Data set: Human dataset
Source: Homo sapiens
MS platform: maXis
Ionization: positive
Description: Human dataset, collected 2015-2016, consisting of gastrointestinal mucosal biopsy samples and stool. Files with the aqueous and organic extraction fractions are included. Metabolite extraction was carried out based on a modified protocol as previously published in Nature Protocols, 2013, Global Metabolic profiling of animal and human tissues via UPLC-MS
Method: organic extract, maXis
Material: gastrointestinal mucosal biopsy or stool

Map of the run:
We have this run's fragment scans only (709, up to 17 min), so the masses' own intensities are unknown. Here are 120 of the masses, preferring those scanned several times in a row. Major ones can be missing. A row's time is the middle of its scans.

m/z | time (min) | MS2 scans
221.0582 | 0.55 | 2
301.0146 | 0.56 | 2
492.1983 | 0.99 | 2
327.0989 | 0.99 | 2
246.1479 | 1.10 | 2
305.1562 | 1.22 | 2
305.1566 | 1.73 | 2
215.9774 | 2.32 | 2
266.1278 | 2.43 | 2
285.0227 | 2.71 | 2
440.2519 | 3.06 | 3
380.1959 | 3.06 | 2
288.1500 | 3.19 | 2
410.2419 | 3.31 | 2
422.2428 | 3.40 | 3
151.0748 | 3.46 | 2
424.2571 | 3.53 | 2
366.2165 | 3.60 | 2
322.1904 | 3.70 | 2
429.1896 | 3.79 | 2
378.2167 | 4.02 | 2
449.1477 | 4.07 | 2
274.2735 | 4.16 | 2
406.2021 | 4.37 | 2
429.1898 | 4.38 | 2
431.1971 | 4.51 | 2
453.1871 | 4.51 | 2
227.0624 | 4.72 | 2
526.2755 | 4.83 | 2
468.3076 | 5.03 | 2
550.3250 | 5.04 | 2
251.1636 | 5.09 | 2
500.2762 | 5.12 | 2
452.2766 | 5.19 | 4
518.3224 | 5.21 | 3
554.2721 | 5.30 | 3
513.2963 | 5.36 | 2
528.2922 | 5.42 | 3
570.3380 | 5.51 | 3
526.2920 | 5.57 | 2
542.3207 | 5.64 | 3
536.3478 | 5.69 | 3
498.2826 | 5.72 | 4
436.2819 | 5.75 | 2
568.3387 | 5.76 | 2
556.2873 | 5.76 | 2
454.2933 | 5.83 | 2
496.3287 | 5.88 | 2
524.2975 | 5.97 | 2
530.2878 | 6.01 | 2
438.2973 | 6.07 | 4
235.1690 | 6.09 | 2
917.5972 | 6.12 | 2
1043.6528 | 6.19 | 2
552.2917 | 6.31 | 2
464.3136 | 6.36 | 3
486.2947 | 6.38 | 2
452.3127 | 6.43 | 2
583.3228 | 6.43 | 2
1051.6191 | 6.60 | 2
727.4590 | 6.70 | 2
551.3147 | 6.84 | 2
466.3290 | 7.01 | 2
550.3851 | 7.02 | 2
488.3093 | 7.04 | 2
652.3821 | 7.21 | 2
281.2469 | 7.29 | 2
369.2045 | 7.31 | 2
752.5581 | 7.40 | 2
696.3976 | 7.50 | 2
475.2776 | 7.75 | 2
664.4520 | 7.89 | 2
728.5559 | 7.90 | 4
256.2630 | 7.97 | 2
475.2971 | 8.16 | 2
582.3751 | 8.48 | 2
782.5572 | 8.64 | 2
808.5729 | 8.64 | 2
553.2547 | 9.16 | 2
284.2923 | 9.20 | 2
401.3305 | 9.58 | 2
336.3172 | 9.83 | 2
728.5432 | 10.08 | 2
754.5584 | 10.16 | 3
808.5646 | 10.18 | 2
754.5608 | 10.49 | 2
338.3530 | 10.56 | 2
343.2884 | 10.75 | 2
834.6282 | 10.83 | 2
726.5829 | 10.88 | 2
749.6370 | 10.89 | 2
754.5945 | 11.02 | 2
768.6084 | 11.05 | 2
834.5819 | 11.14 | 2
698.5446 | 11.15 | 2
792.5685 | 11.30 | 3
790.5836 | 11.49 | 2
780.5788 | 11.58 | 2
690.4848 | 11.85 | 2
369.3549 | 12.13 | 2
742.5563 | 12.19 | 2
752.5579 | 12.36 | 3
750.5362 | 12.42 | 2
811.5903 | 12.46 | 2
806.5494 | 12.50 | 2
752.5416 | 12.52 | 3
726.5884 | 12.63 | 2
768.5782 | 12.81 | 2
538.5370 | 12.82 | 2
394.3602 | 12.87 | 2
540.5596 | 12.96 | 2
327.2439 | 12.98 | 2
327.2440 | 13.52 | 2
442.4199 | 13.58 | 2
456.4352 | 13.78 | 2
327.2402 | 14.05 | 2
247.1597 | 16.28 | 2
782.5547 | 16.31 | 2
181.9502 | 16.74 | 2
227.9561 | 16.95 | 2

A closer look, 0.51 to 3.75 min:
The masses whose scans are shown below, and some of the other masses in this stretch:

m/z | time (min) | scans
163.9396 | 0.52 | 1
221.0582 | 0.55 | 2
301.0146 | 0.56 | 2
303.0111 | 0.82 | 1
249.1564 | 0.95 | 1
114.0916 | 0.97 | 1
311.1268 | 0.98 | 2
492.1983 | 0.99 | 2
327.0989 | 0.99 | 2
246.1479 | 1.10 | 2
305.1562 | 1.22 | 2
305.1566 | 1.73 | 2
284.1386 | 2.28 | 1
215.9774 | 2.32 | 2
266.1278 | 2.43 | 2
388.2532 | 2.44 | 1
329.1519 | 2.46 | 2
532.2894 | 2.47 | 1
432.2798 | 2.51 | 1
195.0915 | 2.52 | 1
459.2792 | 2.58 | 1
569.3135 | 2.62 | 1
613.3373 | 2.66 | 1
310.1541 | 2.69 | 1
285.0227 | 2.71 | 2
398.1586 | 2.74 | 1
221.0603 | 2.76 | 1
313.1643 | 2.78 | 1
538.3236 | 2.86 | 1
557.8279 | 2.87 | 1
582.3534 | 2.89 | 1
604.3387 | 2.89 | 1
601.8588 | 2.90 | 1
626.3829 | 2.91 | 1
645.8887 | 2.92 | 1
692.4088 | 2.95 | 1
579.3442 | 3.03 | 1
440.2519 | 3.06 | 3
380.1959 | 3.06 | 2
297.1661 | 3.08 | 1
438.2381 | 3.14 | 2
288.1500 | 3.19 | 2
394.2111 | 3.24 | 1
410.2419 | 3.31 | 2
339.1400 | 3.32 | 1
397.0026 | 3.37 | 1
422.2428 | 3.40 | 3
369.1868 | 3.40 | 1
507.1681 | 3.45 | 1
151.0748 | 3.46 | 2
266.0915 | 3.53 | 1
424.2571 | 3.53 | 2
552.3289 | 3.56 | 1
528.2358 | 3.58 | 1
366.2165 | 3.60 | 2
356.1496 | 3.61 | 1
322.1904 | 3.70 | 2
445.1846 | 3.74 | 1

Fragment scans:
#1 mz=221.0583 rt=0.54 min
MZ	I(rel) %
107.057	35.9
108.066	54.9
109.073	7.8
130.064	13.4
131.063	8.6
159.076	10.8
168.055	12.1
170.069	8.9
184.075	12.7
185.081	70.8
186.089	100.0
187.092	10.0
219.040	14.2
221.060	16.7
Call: C10H10ClN4+; most likely C10H9ClN4 as [M+H]+. No structure assigned. This scan alone may not settle the call. Confidence 0.75.
Fragment ions:
  m/z 130.064 C9H8N+ loss of CH2ClN3
  m/z 185.081 C10H9N4+ loss of HCl
  m/z 186.089 C10H10N4+•
  m/z 221.060 C10H10ClN4+ precursor

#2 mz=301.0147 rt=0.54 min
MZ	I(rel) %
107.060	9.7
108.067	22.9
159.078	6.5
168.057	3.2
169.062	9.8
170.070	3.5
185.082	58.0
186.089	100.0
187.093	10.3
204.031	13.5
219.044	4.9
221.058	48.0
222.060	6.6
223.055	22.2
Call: Losses from the precursor: SO3 to 221.058. Candidate ion formulas, none certain: C10H10ClN4O3S+, score 0.13.

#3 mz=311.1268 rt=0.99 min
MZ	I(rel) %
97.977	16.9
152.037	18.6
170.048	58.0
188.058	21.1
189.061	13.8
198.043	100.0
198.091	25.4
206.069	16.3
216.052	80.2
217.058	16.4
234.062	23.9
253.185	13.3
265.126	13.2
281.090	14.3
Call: Unknown.

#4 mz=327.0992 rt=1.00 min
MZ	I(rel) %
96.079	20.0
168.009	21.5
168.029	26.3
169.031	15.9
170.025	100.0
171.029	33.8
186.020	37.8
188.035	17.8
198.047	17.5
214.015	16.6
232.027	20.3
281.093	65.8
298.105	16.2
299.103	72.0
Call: Losses from the precursor: CO to 299.103, CH2O2 to 281.093.

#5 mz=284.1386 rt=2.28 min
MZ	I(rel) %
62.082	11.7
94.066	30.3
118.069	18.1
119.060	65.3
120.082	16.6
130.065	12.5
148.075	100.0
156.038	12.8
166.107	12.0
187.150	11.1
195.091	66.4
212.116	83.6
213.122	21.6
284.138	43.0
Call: C16H18N3O2+; most likely C16H17N3O2 as [M+H]+. No structure assigned. Confidence 0.92.
Fragment ions:
  m/z 119.060 C7H7N2+
  m/z 130.065 C9H8N+
  m/z 148.075 C9H10NO+
  m/z 195.091 C13H11N2+ loss of C3H7NO2
  m/z 212.116 C13H14N3+ loss of C3H4O2
  m/z 284.138 C16H18N3O2+ precursor

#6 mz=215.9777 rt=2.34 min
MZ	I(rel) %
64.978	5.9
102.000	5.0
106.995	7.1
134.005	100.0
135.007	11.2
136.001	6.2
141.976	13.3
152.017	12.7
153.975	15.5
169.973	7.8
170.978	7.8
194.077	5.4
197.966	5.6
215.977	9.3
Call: Tentatively 2-Benzothiazolesulfonic acid, O=S(=O)(O)c1nc2ccccc2s1 or a related isomer (C7H5NO3S2, [M+H]+). Confidence 0.66.
Fragment ions:
  m/z 102.000 C3H4NOS+
  m/z 134.005 C7H4NS+ loss of H2O3S
  m/z 152.017 C7H6NOS+ loss of O2S
  m/z 169.973 C6H4NOS2+ loss of CH2O2
  m/z 197.966 C7H4NO2S2+ loss of H2O
  m/z 215.977 C7H6NO3S2+ precursor
Structure candidates for C7H5NO3S2 [M+H]+, most likely first:
  2-Benzothiazolesulfonic acid, O=S(=O)(O)c1nc2ccccc2s1, p=0.47
  something else, p=0.53

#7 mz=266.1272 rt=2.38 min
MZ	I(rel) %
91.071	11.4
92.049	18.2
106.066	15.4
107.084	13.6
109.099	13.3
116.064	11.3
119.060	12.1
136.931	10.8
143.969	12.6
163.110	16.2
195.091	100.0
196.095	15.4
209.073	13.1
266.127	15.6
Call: Small ions: 106.066 C7H8N+, 92.049 C6H6N+.

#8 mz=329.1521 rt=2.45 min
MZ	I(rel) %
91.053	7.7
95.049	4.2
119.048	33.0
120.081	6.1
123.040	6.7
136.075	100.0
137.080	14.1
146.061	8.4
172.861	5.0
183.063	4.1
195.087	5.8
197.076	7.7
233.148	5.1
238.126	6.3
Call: Best ion formula, uncertain: C15H25N2O4S+. Confidence 0.70.
Fragment ions:
  m/z 91.053 C7H7+
  m/z 95.049 C6H7O+
  m/z 119.048 C8H7O+
  m/z 120.081 C8H10N+
  m/z 123.040 C2H7N2O4+
  m/z 136.075 C8H10NO+
  m/z 183.063 C9H11O4+
  m/z 233.148 C10H21N2O4+ loss of C5H4S
  m/z 238.126 C13H20NOS+ loss of C2H5NO3

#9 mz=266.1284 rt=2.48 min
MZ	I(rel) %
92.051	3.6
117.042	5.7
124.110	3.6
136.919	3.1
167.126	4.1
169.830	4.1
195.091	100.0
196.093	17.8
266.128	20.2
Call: Best ion formula, uncertain: C16H16N3O+. This spectrum alone may not be enough to confirm it. Confidence 0.57.
Fragment ions:
  m/z 195.091 C13H11N2+ loss of C3H5NO
  m/z 266.128 C16H16N3O+ precursor

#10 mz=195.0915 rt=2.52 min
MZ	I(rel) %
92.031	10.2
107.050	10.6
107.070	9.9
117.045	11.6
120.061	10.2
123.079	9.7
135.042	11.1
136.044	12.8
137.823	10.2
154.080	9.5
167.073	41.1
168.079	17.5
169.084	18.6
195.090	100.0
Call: Ion formula C13H11N2+; adduct and structure open.

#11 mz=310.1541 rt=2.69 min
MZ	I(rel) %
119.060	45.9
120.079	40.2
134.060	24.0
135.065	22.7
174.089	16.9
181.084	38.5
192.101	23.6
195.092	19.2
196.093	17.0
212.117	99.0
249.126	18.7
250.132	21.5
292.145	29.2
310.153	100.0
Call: C18H20N3O2+; most likely C18H19N3O2 as [M+H]+. No structure assigned. Confidence 0.84.
Fragment ions:
  m/z 119.060 C7H7N2+
  m/z 134.060 C8H8NO+
  m/z 181.084 C8H11N3O2+•
  m/z 192.101 C11H14NO2+
  m/z 195.092 C13H11N2+
  m/z 212.117 C13H14N3+ loss of C5H6O2
  m/z 250.132 C16H16N3+ loss of C2H4O2
  m/z 310.153 C18H20N3O2+ precursor

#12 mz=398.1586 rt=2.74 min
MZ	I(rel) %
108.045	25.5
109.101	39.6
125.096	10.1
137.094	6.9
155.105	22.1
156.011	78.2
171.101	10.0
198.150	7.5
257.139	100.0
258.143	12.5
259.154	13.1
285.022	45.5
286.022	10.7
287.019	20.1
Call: Losses from the precursor: C2H8NO4P to 257.139. Small ions: 125.096 C8H13O+, 109.101 C8H13+, 108.045 C6H6NO+.

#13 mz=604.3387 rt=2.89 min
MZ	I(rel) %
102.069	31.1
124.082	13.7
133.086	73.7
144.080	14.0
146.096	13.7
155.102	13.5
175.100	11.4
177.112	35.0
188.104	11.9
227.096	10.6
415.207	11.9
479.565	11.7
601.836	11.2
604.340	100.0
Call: Small ions: 146.096 C10H12N+, 144.080 C10H10N+, 133.086 C6H13O3+. Possible markers: 133.086 (polyethylene glycol unit).

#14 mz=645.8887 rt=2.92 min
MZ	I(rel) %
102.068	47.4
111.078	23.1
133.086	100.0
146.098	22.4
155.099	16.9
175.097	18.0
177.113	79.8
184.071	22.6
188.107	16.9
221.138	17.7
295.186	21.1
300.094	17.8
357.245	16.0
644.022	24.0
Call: Small ions: 133.086 C6H13O3+. Possible markers: 133.086 (polyethylene glycol unit).

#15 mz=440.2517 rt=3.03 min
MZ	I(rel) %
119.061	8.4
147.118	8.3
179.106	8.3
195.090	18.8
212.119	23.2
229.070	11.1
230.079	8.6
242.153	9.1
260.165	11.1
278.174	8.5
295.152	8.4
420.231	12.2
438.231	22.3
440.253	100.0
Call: No confident match or formula.

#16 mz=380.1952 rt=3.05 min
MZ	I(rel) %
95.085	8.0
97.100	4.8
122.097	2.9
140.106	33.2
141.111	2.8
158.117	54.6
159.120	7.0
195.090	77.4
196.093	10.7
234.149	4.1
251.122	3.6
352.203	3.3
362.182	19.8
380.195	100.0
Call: Losses from the precursor: H2O to 362.182. Small ions: 95.085 C7H11+.

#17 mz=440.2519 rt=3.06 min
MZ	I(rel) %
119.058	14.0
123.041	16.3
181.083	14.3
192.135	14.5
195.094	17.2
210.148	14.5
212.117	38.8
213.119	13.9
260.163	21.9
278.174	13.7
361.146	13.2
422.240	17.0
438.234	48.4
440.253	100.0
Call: Losses from the precursor: H2O to 422.240.

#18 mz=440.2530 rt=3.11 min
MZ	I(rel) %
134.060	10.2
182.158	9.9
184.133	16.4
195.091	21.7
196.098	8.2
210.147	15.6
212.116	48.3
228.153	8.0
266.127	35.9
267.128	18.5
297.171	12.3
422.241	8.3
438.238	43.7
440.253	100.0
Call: Losses from the precursor: H2O to 422.241.

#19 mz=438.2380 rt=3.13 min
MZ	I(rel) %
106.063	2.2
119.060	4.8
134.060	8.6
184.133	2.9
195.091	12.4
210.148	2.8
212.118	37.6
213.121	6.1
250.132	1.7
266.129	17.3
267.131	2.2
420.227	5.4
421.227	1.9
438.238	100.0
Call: Best ion formula, uncertain: C25H32N3O4+. Confidence 0.50.
Fragment ions:
  m/z 119.060 C7H7N2+
  m/z 134.060 C8H8NO+
  m/z 184.133 C10H18NO2+
  m/z 195.091 C13H11N2+
  m/z 210.148 C12H20NO2+
  m/z 212.118 C13H14N3+
  m/z 250.132 C16H16N3+
  m/z 266.129 C16H16N3O+
  m/z 420.227 C25H30N3O3+ loss of H2O
  m/z 438.238 C25H32N3O4+ precursor

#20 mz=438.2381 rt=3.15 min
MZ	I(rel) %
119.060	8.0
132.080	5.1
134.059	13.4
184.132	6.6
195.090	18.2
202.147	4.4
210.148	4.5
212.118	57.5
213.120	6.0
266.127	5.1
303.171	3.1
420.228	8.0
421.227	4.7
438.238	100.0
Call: Best ion formula, uncertain: C25H32N3O4+. Confidence 0.50.
Fragment ions:
  m/z 119.060 C7H7N2+
  m/z 132.080 C9H10N+
  m/z 134.059 C8H8NO+
  m/z 184.132 C10H18NO2+
  m/z 195.090 C13H11N2+
  m/z 210.148 C12H20NO2+
  m/z 212.118 C13H14N3+
  m/z 266.127 C16H16N3O+
  m/z 420.228 C25H30N3O3+ loss of H2O
  m/z 438.238 C25H32N3O4+ precursor

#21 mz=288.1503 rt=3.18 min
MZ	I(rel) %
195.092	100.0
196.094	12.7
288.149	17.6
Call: [M+H]+ of C19H17N3; best candidate, uncertain: Triphenylguanidine, c1ccc(N=C(Nc2ccccc2)Nc2ccccc2)cc1. Confidence 0.65. Class: Benzene and substituted derivatives.
Fragment ions:
  m/z 195.092 C13H11N2+ loss of C6H7N
  m/z 288.149 C19H18N3+ precursor
Structure candidates for C19H17N3 [M+H]+, most likely first:
  Triphenylguanidine, c1ccc(N=C(Nc2ccccc2)Nc2ccccc2)cc1, p=0.65
  something else, p=0.35

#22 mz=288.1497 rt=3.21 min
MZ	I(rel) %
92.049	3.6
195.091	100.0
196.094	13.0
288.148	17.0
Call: [M+H]+ of C19H17N3; best candidate, uncertain: Triphenylguanidine, c1ccc(N=C(Nc2ccccc2)Nc2ccccc2)cc1. Confidence 0.65.
Fragment ions:
  m/z 195.091 C13H11N2+ loss of C6H7N
  m/z 288.148 C19H18N3+ precursor
Structure candidates for C19H17N3 [M+H]+, most likely first:
  Triphenylguanidine, c1ccc(N=C(Nc2ccccc2)Nc2ccccc2)cc1, p=0.65
  something else, p=0.35

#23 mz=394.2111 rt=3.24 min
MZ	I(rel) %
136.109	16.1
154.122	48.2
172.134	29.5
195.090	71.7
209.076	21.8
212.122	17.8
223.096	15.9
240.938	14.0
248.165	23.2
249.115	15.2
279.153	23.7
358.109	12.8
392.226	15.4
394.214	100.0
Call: Best ion formula, uncertain: C23H28N3O3+. Confidence 0.51.
Fragment ions:
  m/z 136.109 C4H14N3O2+
  m/z 154.122 C9H16NO+
  m/z 172.134 C9H18NO2+
  m/z 195.090 C13H11N2+
  m/z 248.165 C15H22NO2+
  m/z 249.115 C17H15NO+•
  m/z 394.214 C23H28N3O3+ precursor

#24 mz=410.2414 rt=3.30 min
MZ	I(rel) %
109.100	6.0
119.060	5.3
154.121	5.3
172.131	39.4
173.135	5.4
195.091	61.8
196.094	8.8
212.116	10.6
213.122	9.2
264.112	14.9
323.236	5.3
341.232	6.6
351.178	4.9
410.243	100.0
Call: Small ions: 119.060 C7H7N2+, 109.100 C8H13+.

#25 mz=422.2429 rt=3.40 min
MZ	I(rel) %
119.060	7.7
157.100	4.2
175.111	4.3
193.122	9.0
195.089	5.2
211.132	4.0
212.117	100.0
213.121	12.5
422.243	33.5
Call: Candidate ion formulas, none certain: C25H32N3O3+, score 0.76. If right, neutral C25H31N3O3, [M+H]+. Assuming C25H32N3O3+: assigned product ions: 212.117 C13H14N3+, 211.132 C12H19O3+, 193.122 C12H17O2+, 175.111 C12H15O+, 157.100 C12H13+, 119.060 C7H7N2+.

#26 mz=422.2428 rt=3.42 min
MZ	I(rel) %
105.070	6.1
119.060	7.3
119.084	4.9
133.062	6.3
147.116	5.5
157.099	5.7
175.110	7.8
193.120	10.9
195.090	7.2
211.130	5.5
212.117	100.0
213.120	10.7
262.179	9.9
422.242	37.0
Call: Small ions: 147.116 C11H15+, 105.070 C8H9+. Candidate ion formulas, none certain: C25H32N3O3+, score 0.47.

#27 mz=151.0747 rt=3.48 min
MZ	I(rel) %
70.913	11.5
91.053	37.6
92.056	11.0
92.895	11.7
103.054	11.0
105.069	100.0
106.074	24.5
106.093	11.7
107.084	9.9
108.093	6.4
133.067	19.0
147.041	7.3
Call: Best ion formula, uncertain: C9H11O2+. This scan alone may not settle the call. Confidence 0.76.
Fragment ions:
  m/z 91.053 C7H7+ loss of C2H4O2
  m/z 103.054 C8H7+ loss of CH4O2
  m/z 105.069 C8H9+ loss of CH2O2
  m/z 107.084 C8H11+ loss of CO2

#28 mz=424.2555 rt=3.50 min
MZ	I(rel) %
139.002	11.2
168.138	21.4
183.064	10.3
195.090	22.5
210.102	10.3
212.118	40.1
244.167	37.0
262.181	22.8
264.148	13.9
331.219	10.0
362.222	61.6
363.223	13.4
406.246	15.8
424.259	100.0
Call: Losses from the precursor: H2O to 406.246. Small ions: 168.138 C10H18NO+.

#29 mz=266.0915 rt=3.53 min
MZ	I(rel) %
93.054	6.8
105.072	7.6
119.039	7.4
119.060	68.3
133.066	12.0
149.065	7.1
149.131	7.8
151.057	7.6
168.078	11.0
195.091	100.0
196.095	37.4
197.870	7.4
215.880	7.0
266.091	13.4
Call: Small ions: 119.060 C7H7N2+, 93.054 C3H9O3+.

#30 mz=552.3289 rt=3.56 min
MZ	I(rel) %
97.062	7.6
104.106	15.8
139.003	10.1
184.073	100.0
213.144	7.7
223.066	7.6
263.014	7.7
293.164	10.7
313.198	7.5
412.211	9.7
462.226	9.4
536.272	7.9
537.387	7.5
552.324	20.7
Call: Best ion formula, uncertain: C26H51NO9P+. Confidence 0.56.
Fragment ions:
  m/z 104.106 C5H14NO+
  m/z 313.198 C17H29O5+
  m/z 552.324 C26H51NO9P+ precursor

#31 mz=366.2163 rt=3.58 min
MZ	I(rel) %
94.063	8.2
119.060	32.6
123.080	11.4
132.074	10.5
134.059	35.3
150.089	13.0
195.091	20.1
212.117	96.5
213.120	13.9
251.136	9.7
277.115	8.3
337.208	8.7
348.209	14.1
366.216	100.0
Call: Best ion formula, uncertain: C22H28N3O2+. Confidence 0.52.
Fragment ions:
  m/z 119.060 C7H7N2+
  m/z 123.080 C8H11O+
  m/z 134.059 C8H8NO+
  m/z 195.091 C13H11N2+
  m/z 212.117 C13H14N3+
  m/z 366.216 C22H28N3O2+ precursor

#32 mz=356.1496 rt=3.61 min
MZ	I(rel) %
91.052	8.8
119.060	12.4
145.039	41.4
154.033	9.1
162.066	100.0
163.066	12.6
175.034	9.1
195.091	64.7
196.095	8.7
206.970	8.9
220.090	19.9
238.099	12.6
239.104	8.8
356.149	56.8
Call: Small ions: 119.060 C7H7N2+.

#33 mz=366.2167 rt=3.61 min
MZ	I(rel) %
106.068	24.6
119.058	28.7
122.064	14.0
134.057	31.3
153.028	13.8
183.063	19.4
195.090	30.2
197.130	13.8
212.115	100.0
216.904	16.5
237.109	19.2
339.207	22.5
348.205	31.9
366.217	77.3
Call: Losses from the precursor: H2O to 348.205.

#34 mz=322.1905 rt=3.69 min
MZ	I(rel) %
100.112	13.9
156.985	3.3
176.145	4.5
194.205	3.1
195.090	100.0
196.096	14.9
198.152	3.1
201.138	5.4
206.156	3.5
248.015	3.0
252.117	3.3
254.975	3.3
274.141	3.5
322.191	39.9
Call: Best ion formula, uncertain: C20H24N3O+. Confidence 0.56.
Fragment ions:
  m/z 100.112 C6H14N+
  m/z 195.090 C13H11N2+
  m/z 201.138 C13H17N2+
  m/z 322.191 C20H24N3O+ precursor

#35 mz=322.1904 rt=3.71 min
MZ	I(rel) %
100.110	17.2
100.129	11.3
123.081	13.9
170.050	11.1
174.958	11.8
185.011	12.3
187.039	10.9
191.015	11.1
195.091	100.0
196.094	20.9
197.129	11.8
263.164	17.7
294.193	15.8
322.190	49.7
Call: Small ions: 123.081 C8H11O+. Candidate ion formulas, none certain: C20H24N3O+, score 0.28.

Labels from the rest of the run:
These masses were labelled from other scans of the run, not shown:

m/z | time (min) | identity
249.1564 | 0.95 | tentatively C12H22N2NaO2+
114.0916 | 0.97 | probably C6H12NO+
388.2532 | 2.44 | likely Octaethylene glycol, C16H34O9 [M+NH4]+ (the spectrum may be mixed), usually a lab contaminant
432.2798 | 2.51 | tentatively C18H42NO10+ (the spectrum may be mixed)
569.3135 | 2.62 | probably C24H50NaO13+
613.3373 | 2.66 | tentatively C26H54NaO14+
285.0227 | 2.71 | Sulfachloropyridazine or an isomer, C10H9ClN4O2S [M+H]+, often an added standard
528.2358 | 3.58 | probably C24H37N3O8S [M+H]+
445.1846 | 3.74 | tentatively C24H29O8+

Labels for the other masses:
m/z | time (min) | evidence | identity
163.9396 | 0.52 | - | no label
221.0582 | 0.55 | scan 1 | probably C10H9ClN4 [M+H]+
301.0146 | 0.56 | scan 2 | no label
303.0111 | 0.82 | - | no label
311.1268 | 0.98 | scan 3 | no label
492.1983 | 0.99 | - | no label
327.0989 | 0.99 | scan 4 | no label
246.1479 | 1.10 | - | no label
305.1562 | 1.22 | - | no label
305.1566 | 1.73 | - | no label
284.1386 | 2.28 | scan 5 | probably C16H17N3O2 [M+H]+
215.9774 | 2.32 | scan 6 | tentatively 2-Benzothiazolesulfonic acid or an isomer, C7H5NO3S2 [M+H]+, usually a lab contaminant
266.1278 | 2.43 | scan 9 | tentatively C16H16N3O+
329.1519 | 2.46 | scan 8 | tentatively C15H25N2O4S+
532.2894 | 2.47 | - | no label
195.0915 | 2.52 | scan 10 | probably C13H11N2+
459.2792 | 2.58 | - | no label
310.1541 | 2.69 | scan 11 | probably C18H19N3O2 [M+H]+
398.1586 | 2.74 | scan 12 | no label
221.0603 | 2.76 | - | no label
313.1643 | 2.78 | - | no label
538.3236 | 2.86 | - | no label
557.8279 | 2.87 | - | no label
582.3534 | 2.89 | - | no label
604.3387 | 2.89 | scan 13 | no label
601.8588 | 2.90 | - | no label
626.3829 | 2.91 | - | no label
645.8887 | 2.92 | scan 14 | no label
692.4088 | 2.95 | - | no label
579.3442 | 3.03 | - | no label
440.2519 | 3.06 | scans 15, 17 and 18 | no label
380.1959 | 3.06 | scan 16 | no label
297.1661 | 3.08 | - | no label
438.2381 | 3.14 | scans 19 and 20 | tentatively C25H32N3O4+
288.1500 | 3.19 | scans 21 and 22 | tentatively Triphenylguanidine, C19H17N3 [M+H]+, usually a lab contaminant
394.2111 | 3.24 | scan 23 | tentatively C23H28N3O3+
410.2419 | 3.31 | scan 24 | no label
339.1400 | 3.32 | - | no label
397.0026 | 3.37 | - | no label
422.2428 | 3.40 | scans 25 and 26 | no label
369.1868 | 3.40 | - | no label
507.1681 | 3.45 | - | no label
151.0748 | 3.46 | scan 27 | tentatively C9H11O2+
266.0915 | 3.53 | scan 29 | no label
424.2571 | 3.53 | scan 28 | no label
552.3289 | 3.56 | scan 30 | tentatively C26H51NO9P+
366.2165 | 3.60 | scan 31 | tentatively C22H28N3O2+
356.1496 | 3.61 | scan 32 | no label
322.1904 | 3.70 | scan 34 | tentatively C20H24N3O+